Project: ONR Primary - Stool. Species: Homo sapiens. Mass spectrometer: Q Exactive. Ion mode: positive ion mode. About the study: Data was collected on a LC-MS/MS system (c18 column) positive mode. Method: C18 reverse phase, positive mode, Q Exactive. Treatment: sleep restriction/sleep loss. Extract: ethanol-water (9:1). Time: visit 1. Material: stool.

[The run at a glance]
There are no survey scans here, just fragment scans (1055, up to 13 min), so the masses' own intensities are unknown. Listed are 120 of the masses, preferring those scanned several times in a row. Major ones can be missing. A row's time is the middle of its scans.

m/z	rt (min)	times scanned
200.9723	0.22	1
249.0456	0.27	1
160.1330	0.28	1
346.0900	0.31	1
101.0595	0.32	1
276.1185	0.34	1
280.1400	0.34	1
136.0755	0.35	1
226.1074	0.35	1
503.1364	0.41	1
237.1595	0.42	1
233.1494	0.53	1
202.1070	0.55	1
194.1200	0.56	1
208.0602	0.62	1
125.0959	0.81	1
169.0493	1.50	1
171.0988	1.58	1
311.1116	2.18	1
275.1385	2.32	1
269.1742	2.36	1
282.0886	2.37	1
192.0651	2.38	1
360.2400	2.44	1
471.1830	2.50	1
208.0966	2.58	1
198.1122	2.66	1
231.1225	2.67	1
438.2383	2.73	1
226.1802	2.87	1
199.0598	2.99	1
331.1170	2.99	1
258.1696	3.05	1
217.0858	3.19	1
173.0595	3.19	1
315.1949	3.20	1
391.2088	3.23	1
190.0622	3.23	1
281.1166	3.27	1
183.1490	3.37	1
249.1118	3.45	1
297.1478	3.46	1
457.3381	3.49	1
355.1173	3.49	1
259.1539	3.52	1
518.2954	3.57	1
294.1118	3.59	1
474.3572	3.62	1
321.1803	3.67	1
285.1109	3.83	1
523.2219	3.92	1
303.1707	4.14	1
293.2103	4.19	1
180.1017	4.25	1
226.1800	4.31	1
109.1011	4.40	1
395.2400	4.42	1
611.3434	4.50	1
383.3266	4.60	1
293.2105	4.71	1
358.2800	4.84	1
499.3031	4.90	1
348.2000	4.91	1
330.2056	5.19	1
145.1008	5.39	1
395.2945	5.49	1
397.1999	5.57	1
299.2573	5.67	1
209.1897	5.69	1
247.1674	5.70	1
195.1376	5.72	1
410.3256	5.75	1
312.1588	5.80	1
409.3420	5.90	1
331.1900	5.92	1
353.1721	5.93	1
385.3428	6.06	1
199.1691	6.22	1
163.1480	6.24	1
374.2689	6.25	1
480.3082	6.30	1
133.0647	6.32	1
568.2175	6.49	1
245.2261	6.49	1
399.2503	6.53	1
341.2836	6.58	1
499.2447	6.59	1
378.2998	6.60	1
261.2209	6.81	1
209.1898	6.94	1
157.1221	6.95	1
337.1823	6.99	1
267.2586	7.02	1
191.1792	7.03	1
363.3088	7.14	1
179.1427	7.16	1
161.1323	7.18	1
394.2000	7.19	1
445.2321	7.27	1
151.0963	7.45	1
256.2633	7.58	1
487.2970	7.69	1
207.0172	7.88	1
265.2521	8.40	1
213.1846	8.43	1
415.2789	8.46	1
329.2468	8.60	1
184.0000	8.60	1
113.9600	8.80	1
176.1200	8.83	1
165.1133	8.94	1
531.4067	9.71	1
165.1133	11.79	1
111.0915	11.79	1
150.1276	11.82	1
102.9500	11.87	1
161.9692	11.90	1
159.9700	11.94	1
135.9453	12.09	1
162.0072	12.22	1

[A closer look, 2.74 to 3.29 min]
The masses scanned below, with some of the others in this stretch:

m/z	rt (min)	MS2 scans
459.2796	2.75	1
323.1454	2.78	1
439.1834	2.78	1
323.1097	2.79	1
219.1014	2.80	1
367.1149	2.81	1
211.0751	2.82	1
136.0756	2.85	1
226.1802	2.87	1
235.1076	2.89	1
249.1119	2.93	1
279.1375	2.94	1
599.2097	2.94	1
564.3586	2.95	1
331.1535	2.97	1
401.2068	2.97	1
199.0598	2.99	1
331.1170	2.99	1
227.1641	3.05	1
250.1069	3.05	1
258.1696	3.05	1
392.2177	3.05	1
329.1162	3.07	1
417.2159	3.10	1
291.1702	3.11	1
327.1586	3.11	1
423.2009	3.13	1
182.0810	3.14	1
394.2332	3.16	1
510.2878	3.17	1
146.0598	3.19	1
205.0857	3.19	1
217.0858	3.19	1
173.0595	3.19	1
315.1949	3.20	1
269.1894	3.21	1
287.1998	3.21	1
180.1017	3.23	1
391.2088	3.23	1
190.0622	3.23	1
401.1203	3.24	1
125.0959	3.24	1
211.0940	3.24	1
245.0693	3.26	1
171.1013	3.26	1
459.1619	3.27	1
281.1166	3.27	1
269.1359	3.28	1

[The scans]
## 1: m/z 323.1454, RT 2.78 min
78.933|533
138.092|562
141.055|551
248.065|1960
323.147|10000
Tentative composition C15H24NaO6+. This scan alone may not settle the call.
Peak formulas, by exact mass:
323.147: precursor
141.055: C7H9O3+

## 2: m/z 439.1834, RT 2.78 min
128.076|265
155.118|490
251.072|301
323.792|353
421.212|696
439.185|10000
Ion formula C22H28N2NaO6+; adduct and structure open. Another ion of the same compound would help confirm this.

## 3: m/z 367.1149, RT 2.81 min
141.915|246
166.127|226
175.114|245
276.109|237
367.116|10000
Tentative composition C19H20NaO6+. Another ion of the same compound would help confirm this.

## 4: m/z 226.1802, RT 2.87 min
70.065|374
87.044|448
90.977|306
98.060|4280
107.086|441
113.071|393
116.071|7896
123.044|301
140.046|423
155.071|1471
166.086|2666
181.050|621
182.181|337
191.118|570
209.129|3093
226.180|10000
Tentative composition C13H24NO2+. Another ion of the same compound would help confirm this.
Peak formulas, by exact mass:
226.180: precursor
107.086: C8H11+
87.044: C4H7O2+

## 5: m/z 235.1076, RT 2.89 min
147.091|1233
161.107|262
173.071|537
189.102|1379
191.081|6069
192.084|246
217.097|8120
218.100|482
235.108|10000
Tentatively 4-(2-hydroxyethyl)-6,7-dimethyl-1H-quinoxaline-2,3-dione, Cc1cc2[nH]c(=O)c(=O)n(CCO)c2cc1C (C12H14N2O3, [M+H]+).
Ranked candidates for C12H14N2O3 [M+H]+:
4-(2-hydroxyethyl)-6,7-dimethyl-1H-quinoxaline-2,3-dione, Cc1cc2[nH]c(=O)c(=O)n(CCO)c2cc1C: 0.56
other: 0.44
Peak formulas, by exact mass:
235.108: precursor
217.097: C12H13N2O2+
191.081: C10H11N2O2+
189.102: C11H13N2O+
173.071: C10H9N2O+
147.091: C9H11N2+

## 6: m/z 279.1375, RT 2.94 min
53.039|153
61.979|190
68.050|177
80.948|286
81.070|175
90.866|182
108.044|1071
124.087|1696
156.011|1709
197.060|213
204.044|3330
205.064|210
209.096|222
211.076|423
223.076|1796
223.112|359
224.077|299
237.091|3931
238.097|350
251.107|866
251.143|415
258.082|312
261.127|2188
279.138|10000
Ion C19H19O2+, likely [M+H]+ of C19H18O2; structure open.
Ranked candidates for C19H18O2 [M+H]+:
Oc1ccc2cc1-c1cc(ccc1O)CCC=CC=CC2: 0.26
other: 0.74
Peak formulas, by exact mass:
279.138: precursor
261.127: C19H17O+
251.143: C18H19O+
251.107: C17H15O2+
237.091: C16H13O2+
223.112: C16H15O+
223.076: C15H11O2+
211.076: C14H11O2+
209.096: C15H13O+
205.064: C15H9O+
197.060: C13H9O2+
81.070: C6H9+

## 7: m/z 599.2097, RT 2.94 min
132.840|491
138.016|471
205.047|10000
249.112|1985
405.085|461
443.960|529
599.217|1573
Ion C29H36NaO12+, likely [M+Na]+ of C29H36O12; structure open. This scan alone may not settle the call.
Peak formulas, by exact mass:
599.217: precursor
249.112: C14H17O4+
205.047: C9H10NaO4+

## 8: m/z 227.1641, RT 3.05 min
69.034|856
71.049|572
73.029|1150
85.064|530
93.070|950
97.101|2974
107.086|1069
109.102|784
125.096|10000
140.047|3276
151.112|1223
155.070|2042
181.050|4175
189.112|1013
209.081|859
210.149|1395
Ion formula C13H23O3+; adduct and structure open. This scan alone may not settle the call.
Peak formulas, by exact mass:
155.070: C8H11O3+
151.112: C10H15O+
125.096: C8H13O+
109.102: C8H13+
107.086: C8H11+
97.101: C7H13+
93.070: C7H9+
85.064: C5H9O+
73.029: C3H5O2+
71.049: C4H7O+
69.034: C4H5O+

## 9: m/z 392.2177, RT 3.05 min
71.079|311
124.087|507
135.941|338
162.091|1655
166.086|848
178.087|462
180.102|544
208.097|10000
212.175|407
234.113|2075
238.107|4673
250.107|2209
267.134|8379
Ranked ion formulas (unconfirmed): C20H30N3O5+ 0.81. The first would be C20H29N3O5 as [M+H]+. Assuming C20H30N3O5+: fragments: 267.134 C13H19N2O4+, 250.107 C13H16NO4+, 238.107 C12H16NO4+, 234.113 C13H16NO3+, 212.175 C11H22N3O+, 208.097 C11H14NO3+, 180.102 C10H14NO2+, 178.087 C10H12NO2+, 166.086 C9H12NO2+, 162.091 C10H12NO+, 124.087 C6H10N3+.

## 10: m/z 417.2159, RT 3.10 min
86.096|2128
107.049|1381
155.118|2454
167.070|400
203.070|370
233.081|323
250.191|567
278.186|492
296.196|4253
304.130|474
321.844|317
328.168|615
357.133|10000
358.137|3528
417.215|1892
Low-mass fragments fit 155.118 C8H15N2O+, 107.049 C7H7O+, 86.096 C5H12N+.

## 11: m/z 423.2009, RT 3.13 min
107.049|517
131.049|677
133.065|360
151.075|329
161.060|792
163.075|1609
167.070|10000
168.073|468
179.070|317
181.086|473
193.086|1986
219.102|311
Tentatively 5,5'-Dimethoxysecoisolariciresinol, COc1cc(CC(CO)C(CO)Cc2cc(OC)c(O)c(OC)c2)cc(OC)c1O (C22H30O8, [M+H]+).
Ranked candidates for C22H30O8 [M+H]+:
5,5'-Dimethoxysecoisolariciresinol, COc1cc(CC(CO)C(CO)Cc2cc(OC)c(O)c(OC)c2)cc(OC)c1O: 0.56
COc1cc(CC(O)C(O)CC(O)CCc2cc(OC)c(O)c(OC)c2)ccc1O: 0.04
other: 0.40
Peak formulas, by exact mass:
193.086: C11H13O3+
181.086: C10H13O3+
167.070: C9H11O3+
163.075: C10H11O2+
161.060: C10H9O2+
131.049: C9H7O+
107.049: C7H7O+

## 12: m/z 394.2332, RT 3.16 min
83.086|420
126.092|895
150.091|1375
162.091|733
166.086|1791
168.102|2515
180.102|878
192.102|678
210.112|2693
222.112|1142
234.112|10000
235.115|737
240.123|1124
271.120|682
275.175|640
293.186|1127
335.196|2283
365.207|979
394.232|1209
Ranked ion formulas (unconfirmed): C20H32N3O5+ 0.60. The first would be C20H31N3O5 as [M+H]+. Assuming C20H32N3O5+: fragment formulas: 365.207 C19H29N2O5+, 335.196 C18H27N2O4+, 293.186 C16H25N2O3+, 275.175 C16H23N2O2+, 240.123 C12H18NO4+, 234.112 C13H16NO3+, 222.112 C12H16NO3+, 210.112 C11H16NO3+, 192.102 C11H14NO2+, 180.102 C10H14NO2+, 168.102 C9H14NO2+, 166.086 C9H12NO2+, 162.091 C10H12NO+, 150.091 C9H12NO+, 126.092 C7H12NO+, 83.086 C6H11+.

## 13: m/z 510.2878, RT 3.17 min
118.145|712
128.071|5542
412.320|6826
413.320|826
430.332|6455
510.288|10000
Tentative composition C27H44NO6S+.
Peak formulas, by exact mass:
510.288: precursor
430.332: C27H44NO3+
412.320: C27H42NO2+
128.071: C6H10NO2+

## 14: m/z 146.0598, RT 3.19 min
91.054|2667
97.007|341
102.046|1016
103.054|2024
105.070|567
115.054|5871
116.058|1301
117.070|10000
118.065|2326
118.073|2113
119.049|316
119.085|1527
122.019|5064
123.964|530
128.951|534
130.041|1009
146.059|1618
Ion formula C9H8NO+; adduct and structure open.

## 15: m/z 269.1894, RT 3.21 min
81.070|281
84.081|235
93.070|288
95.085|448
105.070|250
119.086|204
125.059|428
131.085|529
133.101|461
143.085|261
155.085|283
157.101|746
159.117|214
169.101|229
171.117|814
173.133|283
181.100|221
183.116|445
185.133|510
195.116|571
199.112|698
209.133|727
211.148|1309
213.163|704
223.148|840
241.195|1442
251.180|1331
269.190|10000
Neutral losses: H2O to 251.180, CO to 241.195, C2H6O to 223.148. Low-mass fragments fit 173.133 C13H17+, 171.117 C13H15+, 169.101 C13H13+, 159.117 C12H15+, 157.101 C12H13+, 155.085 C12H11+, 143.085 C11H11+, 133.101 C10H13+, 131.085 C10H11+, 119.086 C9H11+, 105.070 C8H9+, 95.085 C7H11+, 93.070 C7H9+, 81.070 C6H9+.

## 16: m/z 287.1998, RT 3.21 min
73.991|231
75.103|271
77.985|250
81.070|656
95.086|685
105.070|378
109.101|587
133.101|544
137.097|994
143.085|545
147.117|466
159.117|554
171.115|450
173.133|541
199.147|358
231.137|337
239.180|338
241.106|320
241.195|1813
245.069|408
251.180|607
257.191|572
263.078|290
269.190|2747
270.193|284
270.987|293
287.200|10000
Ion C19H27O2+, likely [M+H]+ of C19H26O2; structure open.
Peak formulas, by exact mass:
287.200: precursor
269.190: C19H25O+
251.180: C19H23+
241.195: C18H25+
239.180: C18H23+
231.137: C15H19O2+
199.147: C15H19+
173.133: C13H17+
159.117: C12H15+
147.117: C11H15+
143.085: C11H11+
137.097: C9H13O+
133.101: C10H13+
109.101: C8H13+
105.070: C8H9+
95.086: C7H11+
81.070: C6H9+

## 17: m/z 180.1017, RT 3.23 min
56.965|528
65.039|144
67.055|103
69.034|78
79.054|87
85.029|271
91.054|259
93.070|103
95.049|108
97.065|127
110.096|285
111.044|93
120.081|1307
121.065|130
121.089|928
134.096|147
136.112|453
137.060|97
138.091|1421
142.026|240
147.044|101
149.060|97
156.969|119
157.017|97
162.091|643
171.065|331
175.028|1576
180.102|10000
Ion formula C10H14NO2+; adduct and structure open.
Peak formulas, by exact mass:
180.102: precursor
162.091: C10H12NO+
149.060: C9H9O2+
138.091: C8H12NO+
137.060: C8H9O2+
136.112: C9H14N+
134.096: C9H12N+
121.089: C8H11N+•
121.065: C8H9O+
120.081: C8H10N+
111.044: C6H7O2+
110.096: C7H12N+
97.065: C6H9O+
95.049: C6H7O+
93.070: C7H9+
91.054: C7H7+
85.029: C4H5O2+
79.054: C6H7+
69.034: C4H5O+
67.055: C5H7+
65.039: C5H5+

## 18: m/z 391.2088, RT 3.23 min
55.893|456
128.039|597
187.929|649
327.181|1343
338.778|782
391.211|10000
Tentative composition C20H32NaO6+.

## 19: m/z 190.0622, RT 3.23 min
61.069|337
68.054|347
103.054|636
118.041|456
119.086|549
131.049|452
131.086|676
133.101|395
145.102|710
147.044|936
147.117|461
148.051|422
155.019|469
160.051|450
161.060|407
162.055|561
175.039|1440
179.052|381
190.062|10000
Neutral losses: CH2O to 160.051, C2H2O to 148.051. Low-mass fragments fit 119.086 C9H11+.

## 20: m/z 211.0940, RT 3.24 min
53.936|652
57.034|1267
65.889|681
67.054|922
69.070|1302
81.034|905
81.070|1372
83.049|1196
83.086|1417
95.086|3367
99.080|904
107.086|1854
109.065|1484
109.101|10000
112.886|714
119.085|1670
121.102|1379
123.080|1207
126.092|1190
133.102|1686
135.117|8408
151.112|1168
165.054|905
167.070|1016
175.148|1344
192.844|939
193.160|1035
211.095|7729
Ion C9H16NaO4+, likely [M+Na]+ of C9H16O4; structure open.
Ranked candidates for C9H16O4 [M+Na]+:
Azelaic acid, O=C(O)CCCCCCCC(=O)O: 0.11
4,6-dihydroxy-3,5,7-trimethyloxepan-2-one, CC1OC(=O)C(C)C(O)C(C)C1O: 0.04
other: 0.85
Peak formulas, by exact mass:
211.095: precursor
123.080: C8H11O+
119.085: C9H11+
109.101: C8H13+
109.065: C7H9O+
107.086: C8H11+
99.080: C6H11O+
95.086: C7H11+
83.086: C6H11+
83.049: C5H7O+
81.070: C6H9+
81.034: C5H5O+
69.070: C5H9+
67.054: C5H7+
57.034: C3H5O+

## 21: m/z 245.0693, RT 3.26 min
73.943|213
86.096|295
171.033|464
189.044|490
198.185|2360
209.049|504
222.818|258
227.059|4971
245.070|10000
Reads as metal adduct ion. This scan alone may not settle the call.

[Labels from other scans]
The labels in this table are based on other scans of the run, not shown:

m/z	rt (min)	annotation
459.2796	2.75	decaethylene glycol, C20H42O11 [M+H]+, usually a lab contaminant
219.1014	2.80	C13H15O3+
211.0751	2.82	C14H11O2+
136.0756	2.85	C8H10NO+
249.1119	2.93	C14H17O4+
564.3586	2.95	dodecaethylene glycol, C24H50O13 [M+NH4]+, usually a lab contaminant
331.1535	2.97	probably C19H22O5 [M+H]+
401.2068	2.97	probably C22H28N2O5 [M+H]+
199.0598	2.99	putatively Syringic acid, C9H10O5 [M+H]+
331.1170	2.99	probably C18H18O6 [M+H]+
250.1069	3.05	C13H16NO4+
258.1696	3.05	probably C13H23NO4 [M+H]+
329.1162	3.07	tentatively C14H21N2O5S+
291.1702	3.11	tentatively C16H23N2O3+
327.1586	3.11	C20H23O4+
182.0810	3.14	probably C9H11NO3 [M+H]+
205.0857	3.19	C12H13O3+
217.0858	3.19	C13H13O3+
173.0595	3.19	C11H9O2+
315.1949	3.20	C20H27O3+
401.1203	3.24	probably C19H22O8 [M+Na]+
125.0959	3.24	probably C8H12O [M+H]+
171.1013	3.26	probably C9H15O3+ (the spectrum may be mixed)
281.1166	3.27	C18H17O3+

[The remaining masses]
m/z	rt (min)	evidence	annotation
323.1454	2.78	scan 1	tentatively C15H24NaO6+
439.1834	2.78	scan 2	probably C22H28N2NaO6+
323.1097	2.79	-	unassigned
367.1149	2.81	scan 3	tentatively C19H20NaO6+
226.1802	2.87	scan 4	tentatively C13H24NO2+
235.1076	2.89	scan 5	tentatively 4-(2-hydroxyethyl)-6,7-dimethyl-1H-quinoxaline-2,3-dione, C12H14N2O3 [M+H]+
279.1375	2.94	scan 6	probably C19H18O2 [M+H]+
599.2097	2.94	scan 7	probably C29H36O12 [M+Na]+
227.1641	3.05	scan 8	probably C13H23O3+
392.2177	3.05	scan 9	unassigned
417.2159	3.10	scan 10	unassigned
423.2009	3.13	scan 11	tentatively 5,5'-Dimethoxysecoisolariciresinol, C22H30O8 [M+H]+
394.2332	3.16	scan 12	unassigned
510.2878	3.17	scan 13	tentatively C27H44NO6S+
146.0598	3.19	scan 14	probably C9H8NO+
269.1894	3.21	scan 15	unassigned
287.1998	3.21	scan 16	probably C19H26O2 [M+H]+
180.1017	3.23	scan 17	C10H14NO2+
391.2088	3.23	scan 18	tentatively C20H32NaO6+
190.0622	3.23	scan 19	unassigned
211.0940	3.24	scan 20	probably C9H16O4 [M+Na]+
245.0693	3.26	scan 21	probably a metal adduct ion
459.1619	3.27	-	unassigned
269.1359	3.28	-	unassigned